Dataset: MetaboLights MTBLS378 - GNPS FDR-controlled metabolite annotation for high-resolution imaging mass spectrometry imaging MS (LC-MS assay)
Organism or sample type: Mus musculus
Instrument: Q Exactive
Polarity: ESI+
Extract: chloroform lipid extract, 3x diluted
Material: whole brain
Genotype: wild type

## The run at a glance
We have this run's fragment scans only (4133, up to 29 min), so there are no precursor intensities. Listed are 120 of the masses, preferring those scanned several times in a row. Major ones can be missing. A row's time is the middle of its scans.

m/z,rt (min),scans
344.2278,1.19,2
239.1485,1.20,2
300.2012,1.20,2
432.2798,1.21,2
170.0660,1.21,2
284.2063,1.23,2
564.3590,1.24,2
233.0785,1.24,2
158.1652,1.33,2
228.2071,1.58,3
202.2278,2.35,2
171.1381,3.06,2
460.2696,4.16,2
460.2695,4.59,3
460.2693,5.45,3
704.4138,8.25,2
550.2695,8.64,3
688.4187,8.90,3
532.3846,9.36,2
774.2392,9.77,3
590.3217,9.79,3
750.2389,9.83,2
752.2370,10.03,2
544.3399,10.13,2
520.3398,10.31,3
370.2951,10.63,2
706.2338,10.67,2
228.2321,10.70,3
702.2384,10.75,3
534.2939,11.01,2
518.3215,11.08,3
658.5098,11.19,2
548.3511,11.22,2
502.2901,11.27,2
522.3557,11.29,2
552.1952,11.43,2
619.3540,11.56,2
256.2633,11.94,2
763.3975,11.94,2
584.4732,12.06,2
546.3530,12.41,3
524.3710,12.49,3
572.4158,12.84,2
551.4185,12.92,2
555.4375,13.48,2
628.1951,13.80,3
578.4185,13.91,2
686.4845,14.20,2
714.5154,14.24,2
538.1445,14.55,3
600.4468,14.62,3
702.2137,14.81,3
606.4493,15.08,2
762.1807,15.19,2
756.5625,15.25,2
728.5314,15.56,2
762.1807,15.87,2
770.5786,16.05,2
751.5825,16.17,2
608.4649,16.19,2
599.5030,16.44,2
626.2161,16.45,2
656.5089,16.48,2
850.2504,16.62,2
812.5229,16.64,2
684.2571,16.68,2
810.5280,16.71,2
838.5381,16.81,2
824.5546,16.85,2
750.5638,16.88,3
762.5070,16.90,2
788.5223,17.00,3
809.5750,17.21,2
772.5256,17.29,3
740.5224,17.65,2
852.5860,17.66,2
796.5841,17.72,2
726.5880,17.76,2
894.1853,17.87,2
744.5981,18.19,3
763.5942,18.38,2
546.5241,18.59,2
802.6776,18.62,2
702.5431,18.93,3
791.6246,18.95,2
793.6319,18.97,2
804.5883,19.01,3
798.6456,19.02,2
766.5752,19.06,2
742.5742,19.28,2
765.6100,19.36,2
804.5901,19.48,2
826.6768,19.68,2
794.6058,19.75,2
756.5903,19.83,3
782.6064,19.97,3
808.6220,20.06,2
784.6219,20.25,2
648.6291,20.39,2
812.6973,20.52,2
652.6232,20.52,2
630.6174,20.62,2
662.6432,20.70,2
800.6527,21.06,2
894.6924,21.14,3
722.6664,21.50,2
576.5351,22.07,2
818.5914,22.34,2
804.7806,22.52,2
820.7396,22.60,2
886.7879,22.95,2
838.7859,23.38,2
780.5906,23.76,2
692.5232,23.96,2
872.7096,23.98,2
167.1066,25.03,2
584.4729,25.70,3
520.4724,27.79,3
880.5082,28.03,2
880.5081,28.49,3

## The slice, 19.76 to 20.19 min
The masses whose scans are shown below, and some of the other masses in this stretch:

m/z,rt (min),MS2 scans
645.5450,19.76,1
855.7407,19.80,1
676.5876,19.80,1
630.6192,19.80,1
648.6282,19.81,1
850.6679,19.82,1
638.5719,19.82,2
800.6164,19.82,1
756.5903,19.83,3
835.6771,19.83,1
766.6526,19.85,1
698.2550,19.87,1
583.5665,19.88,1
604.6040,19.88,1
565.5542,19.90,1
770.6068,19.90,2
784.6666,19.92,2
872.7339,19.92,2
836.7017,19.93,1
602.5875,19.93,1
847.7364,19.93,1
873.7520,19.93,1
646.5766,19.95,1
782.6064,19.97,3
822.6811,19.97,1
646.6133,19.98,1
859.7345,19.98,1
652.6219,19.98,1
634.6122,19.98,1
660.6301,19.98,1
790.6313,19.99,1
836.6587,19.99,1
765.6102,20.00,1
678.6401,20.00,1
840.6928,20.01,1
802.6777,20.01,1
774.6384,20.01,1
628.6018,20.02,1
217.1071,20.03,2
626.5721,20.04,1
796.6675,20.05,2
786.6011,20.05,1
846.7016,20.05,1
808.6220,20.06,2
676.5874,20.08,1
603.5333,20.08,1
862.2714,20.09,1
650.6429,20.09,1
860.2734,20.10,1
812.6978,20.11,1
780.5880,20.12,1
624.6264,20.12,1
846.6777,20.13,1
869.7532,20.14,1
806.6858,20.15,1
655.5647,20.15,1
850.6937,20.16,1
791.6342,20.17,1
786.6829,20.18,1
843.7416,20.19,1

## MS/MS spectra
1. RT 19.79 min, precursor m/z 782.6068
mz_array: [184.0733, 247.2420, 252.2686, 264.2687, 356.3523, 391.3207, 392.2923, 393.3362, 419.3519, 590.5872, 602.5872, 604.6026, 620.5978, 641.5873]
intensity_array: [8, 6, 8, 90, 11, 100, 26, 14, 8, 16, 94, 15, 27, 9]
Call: The ion is C45H85NO7P+. Estimated probability 0.91. Class: Glycerophospholipids.
Assigned peaks:
- 641.5873 = C43H77O3+
- 620.5978 = C40H78NO3+
- 604.6026 = C40H78NO2+
- 602.5872 = C40H76NO2+
- 590.5872 = C39H76NO2+
- 419.3519 = C27H47O3+
- 393.3362 = C25H45O3+
- 392.2923 = C20H43NO4P+
- 391.3207 = C25H43O3+
- 356.3523 = C22H46NO2+
- 264.2687 = C18H34N+
- 252.2686 = C17H34N+
- 247.2420 = C18H31+

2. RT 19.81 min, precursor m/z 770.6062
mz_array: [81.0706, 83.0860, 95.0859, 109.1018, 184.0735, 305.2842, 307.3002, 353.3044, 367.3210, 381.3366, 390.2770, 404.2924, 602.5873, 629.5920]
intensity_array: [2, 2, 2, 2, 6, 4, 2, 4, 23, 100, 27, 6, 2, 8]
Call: The ion is C44H85NO7P+. Estimated probability 0.99. Class: Glycerophospholipids.
Assigned peaks:
- 404.2924 = C21H43NO4P+
- 390.2770 = C20H41NO4P+
- 381.3366 = C24H45O3+
- 367.3210 = C23H43O3+
- 353.3044 = C22H41O3+

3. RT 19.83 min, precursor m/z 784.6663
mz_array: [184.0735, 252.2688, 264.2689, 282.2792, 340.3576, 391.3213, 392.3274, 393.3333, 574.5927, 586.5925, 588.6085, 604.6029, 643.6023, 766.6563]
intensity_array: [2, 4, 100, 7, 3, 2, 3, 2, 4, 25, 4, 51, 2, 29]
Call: Fragments are those of a hexosylceramide. Mass fits HexCer 18:1;O2/22:0, C46H89NO8, as [M+H]+.
Assigned peaks:
- 766.6563 = C46H88NO7+
- 604.6029 = C40H78NO2+
- 588.6085 = C40H78NO+
- 586.5925 = C40H76NO+
- 574.5927 = C39H76NO+
- 282.2792 = C18H36NO+
- 264.2689 = C18H34N+
- 252.2688 = C17H34N+

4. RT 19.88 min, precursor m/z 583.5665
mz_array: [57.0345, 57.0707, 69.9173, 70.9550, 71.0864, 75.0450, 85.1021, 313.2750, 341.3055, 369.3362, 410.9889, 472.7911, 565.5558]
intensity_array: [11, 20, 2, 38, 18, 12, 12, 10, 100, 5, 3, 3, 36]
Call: The ion is C37H75O4+. Estimated probability 1.00. Class: Glycerolipids.
Assigned peaks:
- 565.5558 = C37H73O3+
- 369.3362 = C23H45O3+
- 341.3055 = C21H41O3+
- 313.2750 = C19H37O3+
- 85.1021 = C6H13+
- 75.0450 = C3H7O2+
- 71.0864 = C5H11+
- 57.0707 = C4H9+
- 57.0345 = C3H5O+

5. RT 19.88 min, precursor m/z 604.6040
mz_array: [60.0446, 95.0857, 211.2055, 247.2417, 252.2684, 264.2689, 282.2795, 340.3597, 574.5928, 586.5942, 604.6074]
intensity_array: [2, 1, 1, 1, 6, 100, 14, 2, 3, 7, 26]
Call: The ion is C40H78NO2+. Estimated probability 1.00. Class: Sphingolipids.
Assigned peaks:
- 604.6074 = C40H78NO2+ precursor
- 586.5942 = C40H76NO+
- 282.2795 = C18H36NO+
- 264.2689 = C18H34N+
- 252.2684 = C17H34N+

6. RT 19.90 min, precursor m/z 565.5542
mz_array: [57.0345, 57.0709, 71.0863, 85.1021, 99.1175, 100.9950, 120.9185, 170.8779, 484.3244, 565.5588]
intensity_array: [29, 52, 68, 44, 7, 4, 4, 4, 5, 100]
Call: Best ion formula, uncertain: C37H73O3+. Another ion of the same compound would help confirm this. Estimated probability 0.67.
Assigned peaks:
- 565.5588 = C37H73O3+ precursor
- 99.1175 = C7H15+
- 85.1021 = C6H13+
- 71.0863 = C5H11+
- 57.0709 = C4H9+
- 57.0345 = C3H5O+

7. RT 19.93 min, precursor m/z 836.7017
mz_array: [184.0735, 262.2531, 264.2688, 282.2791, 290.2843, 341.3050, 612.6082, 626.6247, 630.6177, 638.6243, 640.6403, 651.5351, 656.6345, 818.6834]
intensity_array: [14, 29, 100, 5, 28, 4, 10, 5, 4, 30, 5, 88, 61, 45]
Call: [M+H]+ of HexCer 18:1;O2/26:2, C50H93NO8 (rule-based lipid annotation). Double-bond positions are not determined.
Assigned peaks:
- 656.6345 = C44H82NO2+
- 640.6403 = C44H82NO+
- 638.6243 = C44H80NO+
- 630.6177 = C42H80NO2+
- 626.6247 = C43H80NO+
- 612.6082 = C42H78NO+
- 290.2843 = C20H36N+
- 282.2791 = C18H36NO+
- 264.2688 = C18H34N+
- 262.2531 = C18H32N+

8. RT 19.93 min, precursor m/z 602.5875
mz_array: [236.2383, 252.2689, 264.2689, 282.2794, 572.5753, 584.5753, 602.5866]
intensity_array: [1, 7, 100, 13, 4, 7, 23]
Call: The ion is C40H76NO2+. Estimated probability 1.00. Class: Sphingolipids.
Assigned peaks:
- 602.5866 = C40H76NO2+ precursor
- 584.5753 = C40H74NO+
- 282.2794 = C18H36NO+
- 264.2689 = C18H34N+
- 252.2689 = C17H34N+

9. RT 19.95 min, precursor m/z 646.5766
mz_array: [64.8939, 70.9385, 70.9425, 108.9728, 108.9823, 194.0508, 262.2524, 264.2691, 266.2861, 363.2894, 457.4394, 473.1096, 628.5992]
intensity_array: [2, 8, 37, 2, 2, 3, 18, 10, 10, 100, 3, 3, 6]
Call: Best ion formula, uncertain: C41H76NO4+.
Assigned peaks:
- 363.2894 = C23H39O3+
- 264.2691 = C18H34N+
- 262.2524 = C18H32N+

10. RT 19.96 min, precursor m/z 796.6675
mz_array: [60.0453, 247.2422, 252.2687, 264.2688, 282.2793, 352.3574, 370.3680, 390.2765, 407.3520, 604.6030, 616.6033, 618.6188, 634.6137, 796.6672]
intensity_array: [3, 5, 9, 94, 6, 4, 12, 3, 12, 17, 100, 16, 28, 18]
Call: The fragments point to hexosylceramide: HexCer 18:1;O2/23:1, C47H89NO8, [M+H]+.
Assigned peaks:
- 796.6672 = C47H90NO8+ precursor
- 634.6137 = C41H80NO3+
- 618.6188 = C41H80NO2+
- 616.6033 = C41H78NO2+
- 604.6030 = C40H78NO2+
- 407.3520 = C26H47O3+
- 370.3680 = C23H48NO2+
- 282.2793 = C18H36NO+
- 264.2688 = C18H34N+
- 252.2687 = C17H34N+
- 247.2422 = C18H31+

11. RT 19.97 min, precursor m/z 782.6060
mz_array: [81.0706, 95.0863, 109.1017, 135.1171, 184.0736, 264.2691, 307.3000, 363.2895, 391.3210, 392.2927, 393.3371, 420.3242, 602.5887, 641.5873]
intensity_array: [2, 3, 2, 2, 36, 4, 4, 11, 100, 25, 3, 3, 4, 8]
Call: The ion is C45H85NO7P+. Estimated probability 0.99. Class: Glycerophospholipids.
Assigned peaks:
- 641.5873 = C43H77O3+
- 392.2927 = C20H43NO4P+
- 391.3210 = C25H43O3+
- 363.2895 = C23H39O3+
- 307.3000 = C21H39O+

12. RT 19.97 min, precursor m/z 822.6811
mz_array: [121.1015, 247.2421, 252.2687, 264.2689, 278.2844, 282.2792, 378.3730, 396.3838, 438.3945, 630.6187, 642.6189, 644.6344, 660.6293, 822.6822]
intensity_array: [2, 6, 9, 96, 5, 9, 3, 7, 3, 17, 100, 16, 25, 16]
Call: [M+H]+ of HexCer 18:1;O2/25:2, C49H91NO8 (rule-based lipid annotation).
Assigned peaks:
- 822.6822 = C49H92NO8+ precursor
- 660.6293 = C43H82NO3+
- 644.6344 = C43H82NO2+
- 642.6189 = C43H80NO2+
- 630.6187 = C42H80NO2+
- 396.3838 = C25H50NO2+
- 282.2792 = C18H36NO+
- 278.2844 = C19H36N+
- 264.2689 = C18H34N+
- 252.2687 = C17H34N+
- 247.2421 = C18H31+

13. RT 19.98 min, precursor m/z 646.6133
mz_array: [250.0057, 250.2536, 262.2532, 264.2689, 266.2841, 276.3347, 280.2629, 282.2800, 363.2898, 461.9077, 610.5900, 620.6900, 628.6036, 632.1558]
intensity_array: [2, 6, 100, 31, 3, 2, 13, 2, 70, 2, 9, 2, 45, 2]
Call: Fragments are those of a ceramide. Mass fits Cer 42:3;O2, C42H79NO3, as [M+H]+.
Assigned peaks:
- 628.6036 = C42H78NO2+
- 610.5900 = C42H76NO+
- 363.2898 = C23H39O3+
- 280.2629 = C18H34NO+
- 264.2689 = C18H34N+
- 262.2532 = C18H32N+
- 250.2536 = C17H32N+

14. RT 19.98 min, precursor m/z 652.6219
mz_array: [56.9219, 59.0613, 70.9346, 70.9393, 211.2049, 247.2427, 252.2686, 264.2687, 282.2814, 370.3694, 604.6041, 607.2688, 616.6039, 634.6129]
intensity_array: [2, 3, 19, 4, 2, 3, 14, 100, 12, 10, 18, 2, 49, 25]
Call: Likely formula C41H81NO4 ([M+H]+, ion C41H82NO4+). Estimated probability 0.92. Class: Sphingolipids.
Assigned peaks:
- 634.6129 = C41H80NO3+
- 616.6039 = C41H78NO2+
- 604.6041 = C40H78NO2+
- 370.3694 = C23H48NO2+
- 264.2687 = C18H34N+
- 252.2686 = C17H34N+

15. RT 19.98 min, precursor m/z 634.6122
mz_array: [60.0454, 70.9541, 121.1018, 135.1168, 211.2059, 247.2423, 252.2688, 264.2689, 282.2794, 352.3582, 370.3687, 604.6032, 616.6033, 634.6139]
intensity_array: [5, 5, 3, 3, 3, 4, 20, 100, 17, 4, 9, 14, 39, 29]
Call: Comes out with scan 14, and the two masses fit one molecule, C41H81NO4, as [M+H]+ there and [M+H-H2O]+ here. Without that clue: Lipid: Cer 18:1;O2/23:1 (C41H79NO3, [M+H]+).
Assigned peaks:
- 634.6139 = C41H80NO3+ precursor
- 616.6033 = C41H78NO2+
- 604.6032 = C40H78NO2+
- 370.3687 = C23H48NO2+
- 352.3582 = C23H46NO+
- 282.2794 = C18H36NO+
- 264.2689 = C18H34N+
- 252.2688 = C17H34N+
- 247.2423 = C18H31+
- 60.0454 = C2H6NO+

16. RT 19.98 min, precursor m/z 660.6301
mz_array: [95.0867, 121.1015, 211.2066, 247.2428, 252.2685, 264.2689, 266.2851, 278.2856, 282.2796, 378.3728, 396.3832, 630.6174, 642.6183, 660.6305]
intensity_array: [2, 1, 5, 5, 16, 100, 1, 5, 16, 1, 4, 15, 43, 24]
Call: ceramide; Cer 18:1;O2/25:2; C43H81NO3; [M+H]+.
Assigned peaks:
- 660.6305 = C43H82NO3+ precursor
- 642.6183 = C43H80NO2+
- 630.6174 = C42H80NO2+
- 396.3832 = C25H50NO2+
- 282.2796 = C18H36NO+
- 278.2856 = C19H36N+
- 264.2689 = C18H34N+
- 252.2685 = C17H34N+
- 247.2428 = C18H31+
- 211.2066 = C14H27O+

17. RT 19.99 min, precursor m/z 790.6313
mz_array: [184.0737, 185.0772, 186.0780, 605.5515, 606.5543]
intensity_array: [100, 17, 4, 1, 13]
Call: PC 36:0, C44H88NO8P, [M+H]+; phosphatidylcholine by its class-specific fragments.

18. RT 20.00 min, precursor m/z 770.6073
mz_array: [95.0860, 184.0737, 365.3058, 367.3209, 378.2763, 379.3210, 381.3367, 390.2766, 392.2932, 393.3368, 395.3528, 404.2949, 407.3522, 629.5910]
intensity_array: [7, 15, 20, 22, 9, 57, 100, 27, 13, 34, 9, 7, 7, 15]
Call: The ion is C44H85NO7P+. Estimated probability 0.99. Class: Glycerophospholipids.
Assigned peaks:
- 407.3522 = C26H47O3+
- 404.2949 = C28H38NO+
- 395.3528 = C25H47O3+
- 393.3368 = C25H45O3+
- 392.2932 = C20H43NO4P+
- 390.2766 = C20H41NO4P+
- 381.3367 = C24H45O3+
- 379.3210 = C24H43O3+
- 378.2763 = C19H41NO4P+
- 367.3209 = C23H43O3+
- 365.3058 = C23H41O3+
- 95.0860 = C7H11+

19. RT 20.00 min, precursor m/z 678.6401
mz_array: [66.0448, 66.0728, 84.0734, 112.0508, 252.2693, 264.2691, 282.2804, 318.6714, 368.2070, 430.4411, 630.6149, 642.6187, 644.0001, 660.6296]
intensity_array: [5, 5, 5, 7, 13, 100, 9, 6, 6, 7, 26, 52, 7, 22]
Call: Likely formula C43H83NO4 ([M+H]+, ion C43H84NO4+). Estimated probability 0.94.
Assigned peaks:
- 660.6296 = C43H82NO3+
- 642.6187 = C43H80NO2+
- 430.4411 = C30H56N+
- 282.2804 = C18H36NO+
- 264.2691 = C18H34N+
- 252.2693 = C17H34N+

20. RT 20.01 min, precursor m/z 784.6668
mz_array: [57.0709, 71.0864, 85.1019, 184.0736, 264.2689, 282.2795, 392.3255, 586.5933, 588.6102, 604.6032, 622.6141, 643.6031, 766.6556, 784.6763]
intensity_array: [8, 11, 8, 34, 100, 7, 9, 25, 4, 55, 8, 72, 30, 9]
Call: The fragments point to hexosylceramide: HexCer 18:1;O2/22:0, C46H89NO8, [M+H]+.
Assigned peaks:
- 766.6556 = C46H88NO7+
- 643.6031 = C43H79O3+
- 622.6141 = C40H80NO3+
- 604.6032 = C40H78NO2+
- 588.6102 = C40H78NO+
- 586.5933 = C40H76NO+
- 282.2795 = C18H36NO+
- 264.2689 = C18H34N+
- 85.1019 = C6H13+
- 71.0864 = C5H11+
- 57.0709 = C4H9+

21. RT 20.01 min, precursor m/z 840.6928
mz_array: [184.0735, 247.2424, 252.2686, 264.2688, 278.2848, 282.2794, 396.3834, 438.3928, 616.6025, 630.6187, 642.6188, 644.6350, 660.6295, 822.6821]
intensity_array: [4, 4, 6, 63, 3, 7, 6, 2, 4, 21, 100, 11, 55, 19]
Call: Likely formula C49H93NO9 ([M+H]+, ion C49H94NO9+). Estimated probability 0.99. Class: Sphingolipids.
Assigned peaks:
- 822.6821 = C49H92NO8+
- 660.6295 = C43H82NO3+
- 644.6350 = C43H82NO2+
- 642.6188 = C43H80NO2+
- 630.6187 = C42H80NO2+
- 616.6025 = C41H78NO2+
- 396.3834 = C25H50NO2+
- 282.2794 = C18H36NO+
- 264.2688 = C18H34N+
- 252.2686 = C17H34N+
- 247.2424 = C18H31+

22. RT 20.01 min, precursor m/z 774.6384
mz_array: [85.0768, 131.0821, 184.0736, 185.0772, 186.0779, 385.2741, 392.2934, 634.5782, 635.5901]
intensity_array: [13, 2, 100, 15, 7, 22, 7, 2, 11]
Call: Lipid: PC O-36:1 (C44H88NO7P, [M+H]+). Sum composition; the individual chains are not resolved.
Assigned peaks:
- 385.2741 = C25H37O3+

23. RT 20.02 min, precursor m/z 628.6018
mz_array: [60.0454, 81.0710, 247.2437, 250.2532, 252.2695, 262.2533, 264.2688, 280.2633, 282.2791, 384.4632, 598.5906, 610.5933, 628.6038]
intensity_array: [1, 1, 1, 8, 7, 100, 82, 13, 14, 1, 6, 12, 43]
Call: Appears at about the same time as scan 13, and the two masses fit one molecule, C42H79NO3, as [M+H]+ there and [M+H-H2O]+ here. That would make the ion C42H78NO2+.
Assigned peaks:
- 628.6038 = C42H78NO2+ precursor
- 610.5933 = C42H76NO+
- 598.5906 = C41H76NO+
- 282.2791 = C18H36NO+
- 280.2633 = C18H34NO+
- 264.2688 = C18H34N+
- 262.2533 = C18H32N+
- 252.2695 = C17H34N+
- 250.2532 = C17H32N+

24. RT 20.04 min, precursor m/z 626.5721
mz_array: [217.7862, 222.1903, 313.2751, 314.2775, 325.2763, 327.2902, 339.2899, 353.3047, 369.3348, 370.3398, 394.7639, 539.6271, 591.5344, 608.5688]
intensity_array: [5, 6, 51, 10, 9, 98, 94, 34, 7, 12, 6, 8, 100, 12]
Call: Level 3: DG 35:1 | C38H72O5 | [M+NH4]+. Only the total of carbons and double bonds is known.
Assigned peaks:
- 591.5344 = C38H71O4+
- 353.3047 = C22H41O3+
- 339.2899 = C21H39O3+
- 327.2902 = C20H39O3+
- 313.2751 = C19H37O3+

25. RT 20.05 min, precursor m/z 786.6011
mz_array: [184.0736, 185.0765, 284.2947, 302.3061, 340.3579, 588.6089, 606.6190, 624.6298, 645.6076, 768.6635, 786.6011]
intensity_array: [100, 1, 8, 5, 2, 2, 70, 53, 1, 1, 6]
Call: phosphatidylcholine; PC 36:2; C44H84NO8P; [M+H]+. Sum composition; the individual chains are not resolved.
Assigned peaks:
- 786.6011 = C44H85NO8P+ precursor
- 624.6298 = C40H82NO3+
- 606.6190 = C40H80NO2+
- 302.3061 = C18H40NO2+
- 284.2947 = C18H38NO+

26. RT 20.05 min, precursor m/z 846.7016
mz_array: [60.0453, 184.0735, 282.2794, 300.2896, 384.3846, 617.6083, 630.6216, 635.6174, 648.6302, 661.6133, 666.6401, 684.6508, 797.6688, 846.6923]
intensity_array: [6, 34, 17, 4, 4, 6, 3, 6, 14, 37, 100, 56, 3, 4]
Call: Level 3: C48H95NO10 | [M+H]+ | HexCer 42:0;O4 or isomer. Compound class: hexosylceramide.
Assigned peaks:
- 666.6401 = C42H84NO4+
- 648.6302 = C42H82NO3+
- 384.3846 = C24H50NO2+
- 300.2896 = C18H38NO2+
- 282.2794 = C18H36NO+

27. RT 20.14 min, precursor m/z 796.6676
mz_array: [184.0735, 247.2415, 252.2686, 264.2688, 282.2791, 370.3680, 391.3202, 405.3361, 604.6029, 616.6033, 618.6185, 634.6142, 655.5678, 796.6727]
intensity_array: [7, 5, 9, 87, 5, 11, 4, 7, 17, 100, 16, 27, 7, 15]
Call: [M+H]+ of HexCer 18:1;O2/23:1, C47H89NO8 (rule-based lipid annotation). Double-bond positions are not determined.
Assigned peaks:
- 796.6727 = C47H90NO8+ precursor
- 634.6142 = C41H80NO3+
- 618.6185 = C41H80NO2+
- 616.6033 = C41H78NO2+
- 604.6029 = C40H78NO2+
- 405.3361 = C26H45O3+
- 391.3202 = C25H43O3+
- 370.3680 = C23H48NO2+
- 282.2791 = C18H36NO+
- 264.2688 = C18H34N+
- 252.2686 = C17H34N+
- 247.2415 = C18H31+

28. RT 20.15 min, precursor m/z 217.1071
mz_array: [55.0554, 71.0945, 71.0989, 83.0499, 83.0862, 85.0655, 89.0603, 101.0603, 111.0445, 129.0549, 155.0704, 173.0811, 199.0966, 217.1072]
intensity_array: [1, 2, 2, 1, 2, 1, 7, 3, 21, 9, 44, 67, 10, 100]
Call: [M+H]+ of C10H16O5; best candidate, uncertain: Lactone G (AA-DEG), O=C1CCCCC(=O)OCCOCCO1. Estimated probability 0.62.
Assigned peaks:
- 217.1072 = C10H17O5+ precursor
- 199.0966 = C10H15O4+
- 173.0811 = C8H13O4+
- 155.0704 = C8H11O3+
- 129.0549 = C6H9O3+
- 111.0445 = C6H7O2+
- 101.0603 = C5H9O2+
- 89.0603 = C4H9O2+
Structure candidates for C10H16O5 [M+H]+, most likely first:
- Lactone G (AA-DEG), O=C1CCCCC(=O)OCCOCCO1, p=0.62
- other, p=0.38

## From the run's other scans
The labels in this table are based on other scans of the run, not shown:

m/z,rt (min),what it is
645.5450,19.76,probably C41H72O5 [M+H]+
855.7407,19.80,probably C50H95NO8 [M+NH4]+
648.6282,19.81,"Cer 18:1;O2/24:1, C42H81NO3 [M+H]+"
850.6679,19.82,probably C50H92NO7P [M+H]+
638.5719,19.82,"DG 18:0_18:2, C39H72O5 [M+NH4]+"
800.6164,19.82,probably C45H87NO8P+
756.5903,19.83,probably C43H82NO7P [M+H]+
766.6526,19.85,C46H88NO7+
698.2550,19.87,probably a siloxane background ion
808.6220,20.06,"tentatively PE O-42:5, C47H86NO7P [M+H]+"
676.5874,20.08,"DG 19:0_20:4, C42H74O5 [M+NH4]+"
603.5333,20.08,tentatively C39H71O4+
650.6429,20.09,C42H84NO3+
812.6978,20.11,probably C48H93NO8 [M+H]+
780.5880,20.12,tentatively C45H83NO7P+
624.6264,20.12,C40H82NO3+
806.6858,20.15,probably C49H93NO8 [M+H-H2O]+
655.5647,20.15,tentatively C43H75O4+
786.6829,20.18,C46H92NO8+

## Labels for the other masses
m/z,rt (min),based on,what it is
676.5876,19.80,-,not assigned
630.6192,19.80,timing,probably [M+H-H2O]+ of the molecule that gives 648.6282 (Cer 18:1;O2/24:1)
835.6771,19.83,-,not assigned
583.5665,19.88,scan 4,C37H75O4+
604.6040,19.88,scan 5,C40H78NO2+
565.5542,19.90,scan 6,tentatively C37H73O3+
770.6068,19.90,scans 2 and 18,C44H85NO7P+
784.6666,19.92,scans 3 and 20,"HexCer 18:1;O2/22:0, C46H89NO8 [M+H]+"
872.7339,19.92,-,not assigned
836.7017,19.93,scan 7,"HexCer 18:1;O2/26:2, C50H93NO8 [M+H]+"
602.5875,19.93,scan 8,C40H76NO2+
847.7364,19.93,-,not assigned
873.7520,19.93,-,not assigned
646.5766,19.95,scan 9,tentatively C41H76NO4+
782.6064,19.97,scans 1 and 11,C45H85NO7P+
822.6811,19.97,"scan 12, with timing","HexCer 18:1;O2/25:2, C49H91NO8 [M+H]+, though it may just be [M+H-H2O]+ of the molecule that gives 840.6928 (C49H93NO9)"
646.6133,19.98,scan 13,"Cer 42:3;O2, C42H79NO3 [M+H]+"
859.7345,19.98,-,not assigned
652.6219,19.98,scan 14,probably C41H81NO4 [M+H]+
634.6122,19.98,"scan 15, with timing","Cer 18:1;O2/23:1, C41H79NO3 [M+H]+, though it may just be [M+H-H2O]+ of the molecule that gives 652.6219 (C41H81NO4)"
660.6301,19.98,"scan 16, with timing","Cer 18:1;O2/25:2, C43H81NO3 [M+H]+, though it may just be [M+H-H2O]+ of the molecule that gives 678.6401 (C43H83NO4)"
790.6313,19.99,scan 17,"PC 36:0, C44H88NO8P [M+H]+"
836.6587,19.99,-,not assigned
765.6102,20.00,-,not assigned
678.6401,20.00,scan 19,probably C43H83NO4 [M+H]+
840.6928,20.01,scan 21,probably C49H93NO9 [M+H]+
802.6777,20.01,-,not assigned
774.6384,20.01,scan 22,"PC O-36:1, C44H88NO7P [M+H]+"
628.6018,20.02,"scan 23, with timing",probably [M+H-H2O]+ of the molecule that gives 646.6133 (Cer 42:3;O2)
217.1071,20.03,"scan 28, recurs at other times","tentatively Lactone G (AA-DEG), C10H16O5 [M+H]+, usually a lab contaminant (perhaps background, or a peak's tail)"
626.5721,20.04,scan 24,"DG 35:1, C38H72O5 [M+NH4]+"
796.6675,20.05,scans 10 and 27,"HexCer 18:1;O2/23:1, C47H89NO8 [M+H]+"
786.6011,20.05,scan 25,"PC 36:2, C44H84NO8P [M+H]+"
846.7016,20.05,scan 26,"tentatively HexCer 42:0;O4 or an isomer, C48H95NO10 [M+H]+"
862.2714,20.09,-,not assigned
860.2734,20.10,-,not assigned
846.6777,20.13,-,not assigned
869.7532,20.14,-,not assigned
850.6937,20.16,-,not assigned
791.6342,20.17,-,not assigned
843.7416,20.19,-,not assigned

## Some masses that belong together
- At 19.81 min, 2 masses probably come from one molecule, Cer 18:1;O2/24:1 (C42H81NO3): 648.6282 [M+H]+ and 630.6192 [M+H-H2O]+.
- At 19.98 min, 2 masses probably come from one molecule, Cer 42:3;O2 (C42H79NO3): 646.6133 [M+H]+ and 628.6018 [M+H-H2O]+.